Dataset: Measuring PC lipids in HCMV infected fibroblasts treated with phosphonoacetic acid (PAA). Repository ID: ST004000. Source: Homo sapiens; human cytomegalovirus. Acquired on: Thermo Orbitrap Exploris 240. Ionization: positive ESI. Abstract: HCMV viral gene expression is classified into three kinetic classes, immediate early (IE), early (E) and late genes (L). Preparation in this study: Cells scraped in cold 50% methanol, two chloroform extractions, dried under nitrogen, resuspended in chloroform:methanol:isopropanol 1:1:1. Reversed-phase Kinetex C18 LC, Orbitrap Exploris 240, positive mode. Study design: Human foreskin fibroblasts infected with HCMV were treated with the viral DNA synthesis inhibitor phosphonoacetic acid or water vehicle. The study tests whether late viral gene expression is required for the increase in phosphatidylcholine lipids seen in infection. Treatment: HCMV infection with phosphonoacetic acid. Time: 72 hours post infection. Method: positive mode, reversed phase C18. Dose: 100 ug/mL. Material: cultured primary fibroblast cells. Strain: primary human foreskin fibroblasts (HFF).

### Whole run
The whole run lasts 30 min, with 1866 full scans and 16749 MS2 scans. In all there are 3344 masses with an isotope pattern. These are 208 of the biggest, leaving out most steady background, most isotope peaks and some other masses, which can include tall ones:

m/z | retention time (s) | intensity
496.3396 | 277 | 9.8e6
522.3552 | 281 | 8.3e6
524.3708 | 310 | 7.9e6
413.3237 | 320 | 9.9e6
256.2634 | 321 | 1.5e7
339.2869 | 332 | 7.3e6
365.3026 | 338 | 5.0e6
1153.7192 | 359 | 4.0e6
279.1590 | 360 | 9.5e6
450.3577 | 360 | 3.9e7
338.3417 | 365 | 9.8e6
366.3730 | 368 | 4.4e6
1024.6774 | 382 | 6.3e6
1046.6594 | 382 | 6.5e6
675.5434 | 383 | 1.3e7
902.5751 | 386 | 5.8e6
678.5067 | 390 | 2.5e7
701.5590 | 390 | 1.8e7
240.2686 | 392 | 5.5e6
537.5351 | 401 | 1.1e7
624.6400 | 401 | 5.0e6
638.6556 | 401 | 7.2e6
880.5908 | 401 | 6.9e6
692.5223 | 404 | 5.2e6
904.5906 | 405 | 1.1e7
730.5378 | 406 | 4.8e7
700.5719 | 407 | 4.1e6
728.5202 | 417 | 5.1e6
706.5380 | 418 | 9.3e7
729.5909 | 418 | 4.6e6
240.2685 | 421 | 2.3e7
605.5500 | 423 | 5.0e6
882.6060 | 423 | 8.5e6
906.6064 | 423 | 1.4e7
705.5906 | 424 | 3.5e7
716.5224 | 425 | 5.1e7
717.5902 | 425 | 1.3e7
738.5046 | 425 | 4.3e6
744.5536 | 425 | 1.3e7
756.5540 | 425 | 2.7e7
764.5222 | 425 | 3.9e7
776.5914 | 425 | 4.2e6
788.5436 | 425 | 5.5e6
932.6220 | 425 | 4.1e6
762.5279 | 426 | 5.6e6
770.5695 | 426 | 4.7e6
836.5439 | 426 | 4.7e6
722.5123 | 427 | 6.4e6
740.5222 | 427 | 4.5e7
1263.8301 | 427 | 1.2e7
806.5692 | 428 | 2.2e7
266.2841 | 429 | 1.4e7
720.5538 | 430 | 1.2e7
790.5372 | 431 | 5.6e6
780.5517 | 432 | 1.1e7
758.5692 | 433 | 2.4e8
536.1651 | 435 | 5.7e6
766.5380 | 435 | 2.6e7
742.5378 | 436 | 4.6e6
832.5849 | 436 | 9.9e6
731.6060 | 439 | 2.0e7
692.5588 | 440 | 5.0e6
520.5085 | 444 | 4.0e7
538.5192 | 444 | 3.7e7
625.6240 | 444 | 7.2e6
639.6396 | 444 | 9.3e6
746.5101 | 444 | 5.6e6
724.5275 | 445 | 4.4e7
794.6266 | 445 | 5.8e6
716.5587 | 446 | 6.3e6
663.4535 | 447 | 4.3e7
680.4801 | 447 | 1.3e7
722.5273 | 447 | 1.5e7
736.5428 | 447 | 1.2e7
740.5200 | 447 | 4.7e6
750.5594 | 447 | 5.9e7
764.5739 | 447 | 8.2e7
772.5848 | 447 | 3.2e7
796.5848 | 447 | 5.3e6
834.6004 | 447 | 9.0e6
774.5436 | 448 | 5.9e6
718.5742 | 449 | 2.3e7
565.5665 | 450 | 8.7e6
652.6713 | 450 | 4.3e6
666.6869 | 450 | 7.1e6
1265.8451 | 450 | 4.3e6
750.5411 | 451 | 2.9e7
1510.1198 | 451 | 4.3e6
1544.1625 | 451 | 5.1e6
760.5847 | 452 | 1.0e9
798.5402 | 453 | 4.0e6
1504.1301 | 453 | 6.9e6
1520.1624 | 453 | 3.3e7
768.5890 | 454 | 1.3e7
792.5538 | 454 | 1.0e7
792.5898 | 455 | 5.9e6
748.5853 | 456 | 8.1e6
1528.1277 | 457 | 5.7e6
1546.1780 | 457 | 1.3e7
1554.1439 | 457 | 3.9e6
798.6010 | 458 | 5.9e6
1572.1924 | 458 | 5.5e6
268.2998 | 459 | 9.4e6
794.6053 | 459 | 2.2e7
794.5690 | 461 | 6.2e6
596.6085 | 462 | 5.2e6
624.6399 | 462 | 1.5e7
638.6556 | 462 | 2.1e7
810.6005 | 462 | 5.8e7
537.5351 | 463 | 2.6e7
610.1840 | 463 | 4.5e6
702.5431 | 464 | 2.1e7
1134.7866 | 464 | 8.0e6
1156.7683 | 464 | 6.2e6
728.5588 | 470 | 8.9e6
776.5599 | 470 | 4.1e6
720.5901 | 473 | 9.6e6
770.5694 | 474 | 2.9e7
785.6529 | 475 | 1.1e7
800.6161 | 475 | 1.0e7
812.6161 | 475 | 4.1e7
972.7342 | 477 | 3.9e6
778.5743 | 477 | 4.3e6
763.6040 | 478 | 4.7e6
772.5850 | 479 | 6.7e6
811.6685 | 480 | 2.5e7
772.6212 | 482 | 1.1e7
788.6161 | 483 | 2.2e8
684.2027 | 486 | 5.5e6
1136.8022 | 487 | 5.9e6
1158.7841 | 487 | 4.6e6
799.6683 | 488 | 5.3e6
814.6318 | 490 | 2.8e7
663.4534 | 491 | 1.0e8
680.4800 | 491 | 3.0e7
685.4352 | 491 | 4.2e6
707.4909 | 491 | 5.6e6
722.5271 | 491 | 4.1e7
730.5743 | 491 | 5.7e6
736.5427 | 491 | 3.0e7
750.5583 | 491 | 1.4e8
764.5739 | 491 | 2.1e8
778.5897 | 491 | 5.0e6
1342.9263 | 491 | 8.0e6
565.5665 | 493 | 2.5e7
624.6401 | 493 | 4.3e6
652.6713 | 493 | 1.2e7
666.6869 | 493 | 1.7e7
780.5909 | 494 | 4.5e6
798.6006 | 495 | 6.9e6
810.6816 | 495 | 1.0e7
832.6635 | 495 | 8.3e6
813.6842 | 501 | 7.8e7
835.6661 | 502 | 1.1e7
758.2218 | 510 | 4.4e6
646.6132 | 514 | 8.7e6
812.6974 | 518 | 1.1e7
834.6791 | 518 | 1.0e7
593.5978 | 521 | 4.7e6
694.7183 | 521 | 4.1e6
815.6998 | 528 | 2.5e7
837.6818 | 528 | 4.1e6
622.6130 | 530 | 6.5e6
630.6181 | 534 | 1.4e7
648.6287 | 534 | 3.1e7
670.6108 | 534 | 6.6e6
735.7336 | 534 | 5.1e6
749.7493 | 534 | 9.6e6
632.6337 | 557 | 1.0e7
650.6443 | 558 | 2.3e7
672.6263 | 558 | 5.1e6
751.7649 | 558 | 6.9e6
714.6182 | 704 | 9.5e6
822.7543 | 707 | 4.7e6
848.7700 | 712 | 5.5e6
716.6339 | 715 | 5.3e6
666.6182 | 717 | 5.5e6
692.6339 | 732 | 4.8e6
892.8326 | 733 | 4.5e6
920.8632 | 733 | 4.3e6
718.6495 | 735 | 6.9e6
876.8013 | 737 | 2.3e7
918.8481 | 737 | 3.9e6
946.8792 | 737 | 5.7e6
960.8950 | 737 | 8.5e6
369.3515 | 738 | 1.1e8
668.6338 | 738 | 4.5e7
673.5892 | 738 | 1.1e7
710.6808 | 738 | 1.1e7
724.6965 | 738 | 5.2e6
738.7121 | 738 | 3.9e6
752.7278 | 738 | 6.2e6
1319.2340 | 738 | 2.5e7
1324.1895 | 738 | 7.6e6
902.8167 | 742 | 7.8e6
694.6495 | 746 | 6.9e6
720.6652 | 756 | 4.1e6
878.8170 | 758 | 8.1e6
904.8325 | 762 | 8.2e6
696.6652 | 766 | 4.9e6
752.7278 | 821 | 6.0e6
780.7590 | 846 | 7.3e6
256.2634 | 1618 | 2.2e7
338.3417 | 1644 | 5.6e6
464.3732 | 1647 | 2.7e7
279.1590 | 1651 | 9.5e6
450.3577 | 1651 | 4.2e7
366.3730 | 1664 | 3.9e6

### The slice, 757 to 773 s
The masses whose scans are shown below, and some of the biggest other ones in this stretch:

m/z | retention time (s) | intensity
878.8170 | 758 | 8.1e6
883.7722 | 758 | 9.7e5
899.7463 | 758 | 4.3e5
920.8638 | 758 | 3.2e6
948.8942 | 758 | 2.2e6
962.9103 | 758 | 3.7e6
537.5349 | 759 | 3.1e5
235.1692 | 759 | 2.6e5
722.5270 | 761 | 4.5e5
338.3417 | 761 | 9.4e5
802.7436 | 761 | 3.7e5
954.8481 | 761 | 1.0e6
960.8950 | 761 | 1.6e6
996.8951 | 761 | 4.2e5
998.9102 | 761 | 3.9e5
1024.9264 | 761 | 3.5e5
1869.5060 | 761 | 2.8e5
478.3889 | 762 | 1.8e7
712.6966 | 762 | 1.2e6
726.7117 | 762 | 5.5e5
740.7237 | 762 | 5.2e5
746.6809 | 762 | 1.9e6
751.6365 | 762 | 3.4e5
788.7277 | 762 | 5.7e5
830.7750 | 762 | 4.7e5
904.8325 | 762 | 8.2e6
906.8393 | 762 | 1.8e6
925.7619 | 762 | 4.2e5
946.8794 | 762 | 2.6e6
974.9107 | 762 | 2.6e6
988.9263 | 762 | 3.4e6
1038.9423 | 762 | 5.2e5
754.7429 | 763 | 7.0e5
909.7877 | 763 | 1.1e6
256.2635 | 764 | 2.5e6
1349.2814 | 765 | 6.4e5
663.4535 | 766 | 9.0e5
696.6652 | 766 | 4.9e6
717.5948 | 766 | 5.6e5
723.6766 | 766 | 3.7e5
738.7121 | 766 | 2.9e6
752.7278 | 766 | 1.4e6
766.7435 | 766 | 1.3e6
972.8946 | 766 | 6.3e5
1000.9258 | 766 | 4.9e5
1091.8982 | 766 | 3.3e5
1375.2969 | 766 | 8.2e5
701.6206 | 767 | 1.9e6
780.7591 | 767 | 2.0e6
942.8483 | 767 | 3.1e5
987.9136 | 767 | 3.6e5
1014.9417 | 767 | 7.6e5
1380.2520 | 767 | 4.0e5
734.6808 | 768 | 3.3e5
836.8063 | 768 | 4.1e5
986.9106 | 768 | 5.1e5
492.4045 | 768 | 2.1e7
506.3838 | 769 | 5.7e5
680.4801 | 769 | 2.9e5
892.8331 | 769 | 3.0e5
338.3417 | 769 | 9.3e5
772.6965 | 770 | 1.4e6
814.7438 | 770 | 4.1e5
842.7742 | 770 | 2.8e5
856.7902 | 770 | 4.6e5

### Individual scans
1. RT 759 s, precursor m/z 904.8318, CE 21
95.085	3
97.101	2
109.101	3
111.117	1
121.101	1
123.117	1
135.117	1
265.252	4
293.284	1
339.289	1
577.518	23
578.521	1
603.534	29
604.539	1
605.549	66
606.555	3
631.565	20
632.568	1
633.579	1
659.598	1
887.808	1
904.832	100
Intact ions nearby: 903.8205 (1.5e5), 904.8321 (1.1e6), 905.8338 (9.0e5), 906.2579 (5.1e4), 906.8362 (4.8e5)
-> Lipid: TG 54:2 (C57H106O6, [M+NH4]+).
Assigned peaks: m/z 904.832 C57H110NO6+ (precursor); m/z 631.565 C41H75O4+; m/z 605.549 C39H73O4+; m/z 603.534 C39H71O4+; m/z 577.518 C37H69O4+; m/z 265.252 C18H33O+; m/z 109.101 C8H13+; m/z 95.085 C7H11+

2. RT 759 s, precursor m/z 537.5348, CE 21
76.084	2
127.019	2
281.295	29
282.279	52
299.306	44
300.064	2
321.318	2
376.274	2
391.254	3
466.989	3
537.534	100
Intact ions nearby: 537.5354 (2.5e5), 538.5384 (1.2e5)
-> Likely N-[2-(hexadecanoylamino)ethyl]hexadecanamide, CCCCCCCCCCCCCCCC(=O)NCCNC(=O)CCCCCCCCCCCCCCC or a close isomer (C34H68N2O2, [M+H]+). Confidence 0.72. Likely class: Fatty Acyls.
Assigned peaks: m/z 537.534 C34H69N2O2+ (precursor); m/z 299.306 C18H39N2O+; m/z 282.279 C18H36NO+; m/z 281.295 C18H37N2+

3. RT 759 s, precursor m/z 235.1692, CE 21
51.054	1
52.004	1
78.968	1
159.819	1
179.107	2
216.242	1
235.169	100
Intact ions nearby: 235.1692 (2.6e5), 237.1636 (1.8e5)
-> Tentative composition C15H23O2+.

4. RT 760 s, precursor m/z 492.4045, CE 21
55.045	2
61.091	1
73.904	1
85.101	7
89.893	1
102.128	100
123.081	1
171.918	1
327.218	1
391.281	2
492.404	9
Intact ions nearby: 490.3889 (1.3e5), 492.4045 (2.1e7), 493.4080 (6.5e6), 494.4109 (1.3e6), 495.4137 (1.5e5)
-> [M+H]+ of C30H53NO4; best candidate, uncertain: CCCCCCNC(=O)CCC(C)C1CCC2C3C(O)CC4CC(O)CCC4(C)C3CC(O)C12C. Confidence 0.51.
Structure candidates for C30H53NO4 [M+H]+, most likely first: CCCCCCNC(=O)CCC(C)C1CCC2C3C(O)CC4CC(O)CCC4(C)C3CC(O)C12C: 51%; CCCCCCNC(=O)CCC(C)C1CCC2C3C(O)C(O)C4CC(O)CCC4(C)C3CCC12C (in silico): 4%; something else: 45%
Assigned peaks: m/z 492.404 C30H54NO4+ (precursor); m/z 102.128 C6H16N+; m/z 85.101 C6H13+

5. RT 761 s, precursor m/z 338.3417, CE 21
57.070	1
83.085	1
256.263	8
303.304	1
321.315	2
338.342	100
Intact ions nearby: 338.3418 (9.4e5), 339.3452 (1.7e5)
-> C22H44NO+; most likely C22H43NO as [M+H]+. No structure assigned. Confidence 0.75.
Structure candidates for C22H43NO [M+H]+, most likely first: N-cyclohexylhexadecanamide, CCCCCCCCCCCCCCCC(=O)NC1CCCCC1: 11%; something else: 89%
Assigned peaks: m/z 338.342 C22H44NO+ (precursor); m/z 321.315 C22H41O+; m/z 303.304 C22H39+; m/z 256.263 C16H34NO+; m/z 83.085 C6H11+; m/z 57.070 C4H9+

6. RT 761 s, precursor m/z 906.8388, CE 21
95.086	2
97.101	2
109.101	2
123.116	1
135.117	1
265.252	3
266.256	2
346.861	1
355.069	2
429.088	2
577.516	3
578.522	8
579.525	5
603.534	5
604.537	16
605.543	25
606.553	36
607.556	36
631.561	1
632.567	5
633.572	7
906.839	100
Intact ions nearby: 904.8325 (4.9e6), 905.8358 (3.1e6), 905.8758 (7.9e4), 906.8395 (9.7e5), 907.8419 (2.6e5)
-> Tentative composition C57H110NO6+. The selected precursor is its M+2 isotope peak.

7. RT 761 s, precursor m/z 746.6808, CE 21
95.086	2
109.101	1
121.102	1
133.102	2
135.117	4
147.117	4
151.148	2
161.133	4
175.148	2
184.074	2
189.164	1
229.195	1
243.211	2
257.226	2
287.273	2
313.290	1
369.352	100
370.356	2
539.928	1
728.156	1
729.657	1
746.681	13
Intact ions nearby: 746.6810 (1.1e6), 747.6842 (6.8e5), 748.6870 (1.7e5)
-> [M+NH4]+ of CE 24:4, C51H84O2 (rule-based lipid annotation).
Assigned peaks: m/z 746.681 C51H88NO2+ (precursor); m/z 369.352 C27H45+; m/z 161.133 C12H17+; m/z 135.117 C10H15+

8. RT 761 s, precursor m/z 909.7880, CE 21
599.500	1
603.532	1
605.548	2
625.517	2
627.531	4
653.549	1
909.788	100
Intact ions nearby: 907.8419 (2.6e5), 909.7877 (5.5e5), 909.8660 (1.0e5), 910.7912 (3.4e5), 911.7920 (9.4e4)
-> Appears at about the same time as scan 1, and together they fit one molecule, C57H106O6, as [M+NH4]+ there and [M+Na]+ here. That would make the ion C57H106NaO6+.
Assigned peaks: m/z 909.788 C57H106NaO6+ (precursor); m/z 653.549 C41H74NaO4+; m/z 627.531 C39H72NaO4+; m/z 625.517 C39H70NaO4+; m/z 605.548 C37H74NaO4+; m/z 603.532 C37H72NaO4+; m/z 599.500 C37H68NaO4+

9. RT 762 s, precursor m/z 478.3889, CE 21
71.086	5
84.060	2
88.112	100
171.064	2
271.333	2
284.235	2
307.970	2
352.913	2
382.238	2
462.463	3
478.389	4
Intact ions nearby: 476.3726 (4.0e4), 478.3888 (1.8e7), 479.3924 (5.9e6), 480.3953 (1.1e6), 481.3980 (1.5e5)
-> Tentative composition C29H52NO4+. Confidence 0.70.
Assigned peaks: m/z 478.389 C29H52NO4+ (precursor); m/z 88.112 C5H14N+; m/z 71.086 C5H11+

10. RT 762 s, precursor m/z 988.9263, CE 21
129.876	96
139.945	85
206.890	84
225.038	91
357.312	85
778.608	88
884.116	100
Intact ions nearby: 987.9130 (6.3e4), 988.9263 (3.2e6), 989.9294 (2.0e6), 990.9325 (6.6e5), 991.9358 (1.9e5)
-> Tentative composition C63H122NO6+. Much of the strong signal is not assigned to this ion.

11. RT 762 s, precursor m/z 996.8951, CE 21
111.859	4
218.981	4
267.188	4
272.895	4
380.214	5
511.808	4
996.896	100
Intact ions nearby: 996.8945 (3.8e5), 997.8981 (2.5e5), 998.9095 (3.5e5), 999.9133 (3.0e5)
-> Tentative composition C62H119NNaO6+. This ion alone may not settle the call.

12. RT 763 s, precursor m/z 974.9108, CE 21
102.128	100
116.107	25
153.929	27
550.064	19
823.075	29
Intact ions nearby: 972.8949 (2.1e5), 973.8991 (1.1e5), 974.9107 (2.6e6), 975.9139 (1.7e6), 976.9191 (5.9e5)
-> Tentative composition C62H120NO6+. Confidence 0.83.

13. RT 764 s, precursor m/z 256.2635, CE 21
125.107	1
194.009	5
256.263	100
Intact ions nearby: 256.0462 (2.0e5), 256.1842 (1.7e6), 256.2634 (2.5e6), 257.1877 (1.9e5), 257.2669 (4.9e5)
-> Composition C16H34NO+; not identified further. Possibly formed in the source.

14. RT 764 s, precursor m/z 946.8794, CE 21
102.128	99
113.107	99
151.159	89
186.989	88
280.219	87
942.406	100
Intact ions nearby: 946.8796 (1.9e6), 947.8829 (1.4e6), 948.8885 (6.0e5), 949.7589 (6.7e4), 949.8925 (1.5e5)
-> Tentative composition C60H116NO6+. A better scan would help confirm this. Much of the strong signal is not assigned to this ion.

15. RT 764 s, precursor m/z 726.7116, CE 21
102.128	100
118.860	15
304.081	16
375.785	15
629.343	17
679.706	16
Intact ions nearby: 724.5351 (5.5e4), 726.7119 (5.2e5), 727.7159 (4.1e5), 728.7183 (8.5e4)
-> Formula candidates: C49H92NO2+ 0.55.

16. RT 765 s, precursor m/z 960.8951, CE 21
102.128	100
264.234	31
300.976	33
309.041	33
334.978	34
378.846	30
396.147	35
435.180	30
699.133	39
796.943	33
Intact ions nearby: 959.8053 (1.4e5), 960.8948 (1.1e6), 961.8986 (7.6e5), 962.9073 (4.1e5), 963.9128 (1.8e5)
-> Tentative composition C61H118NO6+.

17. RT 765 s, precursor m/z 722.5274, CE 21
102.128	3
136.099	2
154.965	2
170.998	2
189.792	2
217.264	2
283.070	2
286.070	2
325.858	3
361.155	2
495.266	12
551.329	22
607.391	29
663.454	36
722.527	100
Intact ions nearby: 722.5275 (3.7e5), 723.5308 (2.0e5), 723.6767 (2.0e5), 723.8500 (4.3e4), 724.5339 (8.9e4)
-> Losses from the precursor: C3H9N to 663.454.

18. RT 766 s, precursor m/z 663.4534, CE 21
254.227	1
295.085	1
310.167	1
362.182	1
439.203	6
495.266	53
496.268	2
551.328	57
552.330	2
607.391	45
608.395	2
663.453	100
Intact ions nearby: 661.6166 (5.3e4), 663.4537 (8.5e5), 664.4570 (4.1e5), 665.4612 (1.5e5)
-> Likely Tris(2,4-di-tert-butylphenyl)phosphate, CC(C)(C)c1ccc(OP(=O)(Oc2ccc(C(C)(C)C)cc2C(C)(C)C)Oc2ccc(C(C)(C)C)cc2C(C)(C)C)c(C(C)(C)C)c1 (C42H63O4P, [M+H]+). Confidence 0.81. Likely class: Organic phosphoric acids and derivatives.
Structure candidates for C42H63O4P [M+H]+, most likely first: Tris(2,4-di-tert-butylphenyl)phosphate, CC(C)(C)c1ccc(OP(=O)(Oc2ccc(C(C)(C)C)cc2C(C)(C)C)Oc2ccc(C(C)(C)C)cc2C(C)(C)C)c(C(C)(C)C)c1: 81%; something else: 19%
Assigned peaks: m/z 663.453 C42H64O4P+ (precursor); m/z 607.391 C38H56O4P+; m/z 551.328 C34H48O4P+; m/z 495.266 C30H40O4P+; m/z 439.203 C26H32O4P+

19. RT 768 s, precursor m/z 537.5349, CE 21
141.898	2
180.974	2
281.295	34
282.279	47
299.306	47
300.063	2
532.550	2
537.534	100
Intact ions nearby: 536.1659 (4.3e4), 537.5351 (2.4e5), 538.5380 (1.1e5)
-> Likely N-[2-(hexadecanoylamino)ethyl]hexadecanamide, CCCCCCCCCCCCCCCC(=O)NCCNC(=O)CCCCCCCCCCCCCCC or a close isomer (C34H68N2O2, [M+H]+). Confidence 0.72. Likely class: Fatty Acyls.
Assigned peaks: m/z 537.534 C34H69N2O2+ (precursor); m/z 299.306 C18H39N2O+; m/z 282.279 C18H36NO+; m/z 281.295 C18H37N2+

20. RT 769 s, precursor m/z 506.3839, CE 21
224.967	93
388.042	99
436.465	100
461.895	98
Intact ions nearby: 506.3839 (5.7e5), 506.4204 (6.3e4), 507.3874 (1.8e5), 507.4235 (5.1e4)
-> Tentative composition C30H52NO5+. Much of the strong signal is not assigned to this ion.

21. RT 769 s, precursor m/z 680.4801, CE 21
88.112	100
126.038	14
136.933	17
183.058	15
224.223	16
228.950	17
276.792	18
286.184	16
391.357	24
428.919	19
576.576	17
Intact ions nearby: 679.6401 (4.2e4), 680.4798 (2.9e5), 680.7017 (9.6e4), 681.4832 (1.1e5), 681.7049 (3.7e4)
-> Composition C42H67NO4P+; not identified further. This ion alone may not settle the call.

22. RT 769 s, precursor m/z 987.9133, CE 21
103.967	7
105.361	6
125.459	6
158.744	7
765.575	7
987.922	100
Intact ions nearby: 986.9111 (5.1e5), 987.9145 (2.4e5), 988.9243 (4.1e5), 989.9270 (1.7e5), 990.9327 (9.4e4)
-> Tentative composition C63H120NO6+. The selected precursor is its M+1 isotope peak.

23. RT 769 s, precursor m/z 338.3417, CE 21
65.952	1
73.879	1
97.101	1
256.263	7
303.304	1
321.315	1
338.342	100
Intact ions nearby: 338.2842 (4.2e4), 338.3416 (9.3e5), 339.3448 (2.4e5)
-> C22H44NO+; most likely C22H43NO as [M+H]+. No structure assigned. Confidence 0.74.
Structure candidates for C22H43NO [M+H]+, most likely first: N-cyclohexylhexadecanamide, CCCCCCCCCCCCCCCC(=O)NC1CCCCC1: 11%; something else: 89%
Assigned peaks: m/z 338.342 C22H44NO+ (precursor); m/z 321.315 C22H41O+; m/z 303.304 C22H39+; m/z 256.263 C16H34NO+; m/z 97.101 C7H13+

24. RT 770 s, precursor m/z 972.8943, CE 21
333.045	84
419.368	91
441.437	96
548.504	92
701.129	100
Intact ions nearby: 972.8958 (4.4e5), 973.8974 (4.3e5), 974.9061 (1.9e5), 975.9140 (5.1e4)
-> Tentative composition C62H118NO6+. A better scan would help confirm this.

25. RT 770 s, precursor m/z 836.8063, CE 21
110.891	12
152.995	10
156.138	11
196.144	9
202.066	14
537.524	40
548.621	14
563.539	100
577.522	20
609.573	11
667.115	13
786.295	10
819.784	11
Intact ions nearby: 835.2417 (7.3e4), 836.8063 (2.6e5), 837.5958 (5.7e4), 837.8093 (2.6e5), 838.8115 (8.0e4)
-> Tentative composition C53H106NO5+.
Assigned peaks: m/z 563.539 C37H71O3+; m/z 537.524 C35H69O3+; m/z 156.138 C9H18NO+

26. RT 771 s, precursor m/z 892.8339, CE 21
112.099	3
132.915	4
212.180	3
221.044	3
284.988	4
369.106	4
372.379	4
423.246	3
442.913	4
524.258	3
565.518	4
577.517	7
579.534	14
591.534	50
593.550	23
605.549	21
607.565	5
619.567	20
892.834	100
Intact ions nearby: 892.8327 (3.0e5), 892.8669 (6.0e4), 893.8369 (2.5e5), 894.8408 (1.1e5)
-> Level 3: TG 53:1 | C56H106O6 | [M+NH4]+. Only the total of carbons and double bonds is known.
Assigned peaks: m/z 892.834 C56H110NO6+ (precursor); m/z 619.567 C40H75O4+; m/z 607.565 C39H75O4+; m/z 605.549 C39H73O4+; m/z 593.550 C38H73O4+; m/z 591.534 C38H71O4+; m/z 579.534 C37H71O4+; m/z 565.518 C36H69O4+

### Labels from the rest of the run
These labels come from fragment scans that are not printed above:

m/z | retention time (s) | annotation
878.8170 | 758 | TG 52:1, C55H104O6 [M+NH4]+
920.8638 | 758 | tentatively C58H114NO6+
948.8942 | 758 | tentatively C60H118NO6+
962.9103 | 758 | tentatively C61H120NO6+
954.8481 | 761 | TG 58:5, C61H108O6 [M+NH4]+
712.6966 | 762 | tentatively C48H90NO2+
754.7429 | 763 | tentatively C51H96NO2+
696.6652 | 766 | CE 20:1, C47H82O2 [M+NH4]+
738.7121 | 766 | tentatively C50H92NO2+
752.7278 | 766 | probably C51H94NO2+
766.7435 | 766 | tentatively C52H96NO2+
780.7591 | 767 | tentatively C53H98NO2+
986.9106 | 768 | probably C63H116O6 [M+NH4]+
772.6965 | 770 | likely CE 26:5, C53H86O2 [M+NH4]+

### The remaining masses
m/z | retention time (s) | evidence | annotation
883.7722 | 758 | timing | probably [M+Na]+ of the molecule that gives 878.8170 (TG 52:1)
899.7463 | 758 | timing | probably [M+K]+ of the molecule that gives 878.8170 (TG 52:1)
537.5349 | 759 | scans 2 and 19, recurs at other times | likely N-[2-(hexadecanoylamino)ethyl]hexadecanamide or an isomer, C34H68N2O2 [M+H]+, usually a lab contaminant (perhaps background, or a peak's tail)
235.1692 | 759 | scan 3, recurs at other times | tentatively C15H23O2+ (perhaps background, or a peak's tail)
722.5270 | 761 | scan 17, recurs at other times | unlabelled (perhaps background, or a peak's tail)
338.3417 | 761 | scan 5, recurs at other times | probably C22H43NO [M+H]+ (perhaps background, or a peak's tail)
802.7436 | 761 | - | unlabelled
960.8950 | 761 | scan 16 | tentatively C61H118NO6+
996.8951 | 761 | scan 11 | tentatively C62H119NNaO6+
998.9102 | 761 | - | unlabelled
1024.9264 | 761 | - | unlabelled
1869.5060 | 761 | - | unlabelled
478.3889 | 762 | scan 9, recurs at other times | tentatively C29H52NO4+ (perhaps background, or a peak's tail)
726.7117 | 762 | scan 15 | unlabelled
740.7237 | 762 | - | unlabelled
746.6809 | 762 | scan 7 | CE 24:4, C51H84O2 [M+NH4]+
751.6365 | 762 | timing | probably [M+Na]+ of the molecule that gives 746.6809 (CE 24:4)
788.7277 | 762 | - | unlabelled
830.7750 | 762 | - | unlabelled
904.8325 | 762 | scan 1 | TG 54:2, C57H106O6 [M+NH4]+
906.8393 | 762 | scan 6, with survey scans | probably an isotope peak of 904.8325
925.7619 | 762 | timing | probably [M+K]+ of the molecule that gives 904.8325 (TG 54:2)
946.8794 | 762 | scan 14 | tentatively C60H116NO6+ (the spectrum may be mixed)
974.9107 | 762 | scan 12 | tentatively C62H120NO6+
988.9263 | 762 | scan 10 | tentatively C63H122NO6+ (the spectrum may be mixed)
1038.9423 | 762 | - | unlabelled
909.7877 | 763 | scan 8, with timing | probably [M+Na]+ of the molecule that gives 904.8325 (TG 54:2)
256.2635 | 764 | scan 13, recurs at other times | probably C16H34NO+ (perhaps background, or a peak's tail)
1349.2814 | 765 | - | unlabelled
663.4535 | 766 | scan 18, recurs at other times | likely Tris(2,4-di-tert-butylphenyl)phosphate, C42H63O4P [M+H]+, usually a lab contaminant (perhaps background, or a peak's tail)
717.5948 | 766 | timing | probably [M+K]+ of the molecule that gives 696.6652 (CE 20:1)
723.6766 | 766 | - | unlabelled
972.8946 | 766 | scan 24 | tentatively C62H118NO6+
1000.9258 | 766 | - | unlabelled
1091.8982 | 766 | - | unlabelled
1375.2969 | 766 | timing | probably [2M+NH4]+ of the molecule that gives 696.6652 (CE 20:1)
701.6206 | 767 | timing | probably [M+Na]+ of the molecule that gives 696.6652 (CE 20:1)
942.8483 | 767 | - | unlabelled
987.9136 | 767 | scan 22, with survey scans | probably an isotope peak of 986.9106
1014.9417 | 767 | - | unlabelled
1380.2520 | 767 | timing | probably [2M+Na]+ of the molecule that gives 696.6652 (CE 20:1)
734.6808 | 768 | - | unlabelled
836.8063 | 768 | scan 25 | tentatively C53H106NO5+
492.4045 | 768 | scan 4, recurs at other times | tentatively CCCCCCNC(=O)CCC(C)C1CCC2C3C(O)CC4CC(O)CCC4(C)C3CC(O)C12C, C30H53NO4 [M+H]+ (perhaps background, or a peak's tail)
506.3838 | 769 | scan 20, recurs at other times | tentatively C30H52NO5+ (the spectrum may be mixed) (perhaps background, or a peak's tail)
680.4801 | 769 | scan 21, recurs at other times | probably C42H67NO4P+ (perhaps background, or a peak's tail)
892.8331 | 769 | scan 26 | TG 53:1, C56H106O6 [M+NH4]+
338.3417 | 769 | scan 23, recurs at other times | probably C22H43NO [M+H]+ (perhaps background, or a peak's tail)
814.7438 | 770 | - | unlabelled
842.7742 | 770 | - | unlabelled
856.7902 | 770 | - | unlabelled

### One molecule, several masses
- At 758 s, 3 masses probably come from one molecule, TG 52:1 (C55H104O6): 878.8170 [M+NH4]+, 883.7722 [M+Na]+ and 899.7463 [M+K]+.
- At 762 s, 3 masses probably come from one molecule, TG 54:2 (C57H106O6): 904.8325 [M+NH4]+, 909.7877 [M+Na]+ and 925.7619 [M+K]+.
- At 762 s, 2 masses probably come from one molecule, CE 24:4 (C51H84O2): 746.6809 [M+NH4]+ and 751.6365 [M+Na]+.
- At 766 s, 5 masses probably come from one molecule, CE 20:1 (C47H82O2): 696.6652 [M+NH4]+, 701.6206 [M+Na]+, 717.5948 [M+K]+, 1380.2520 [2M+Na]+ and 1375.2969 [2M+NH4]+.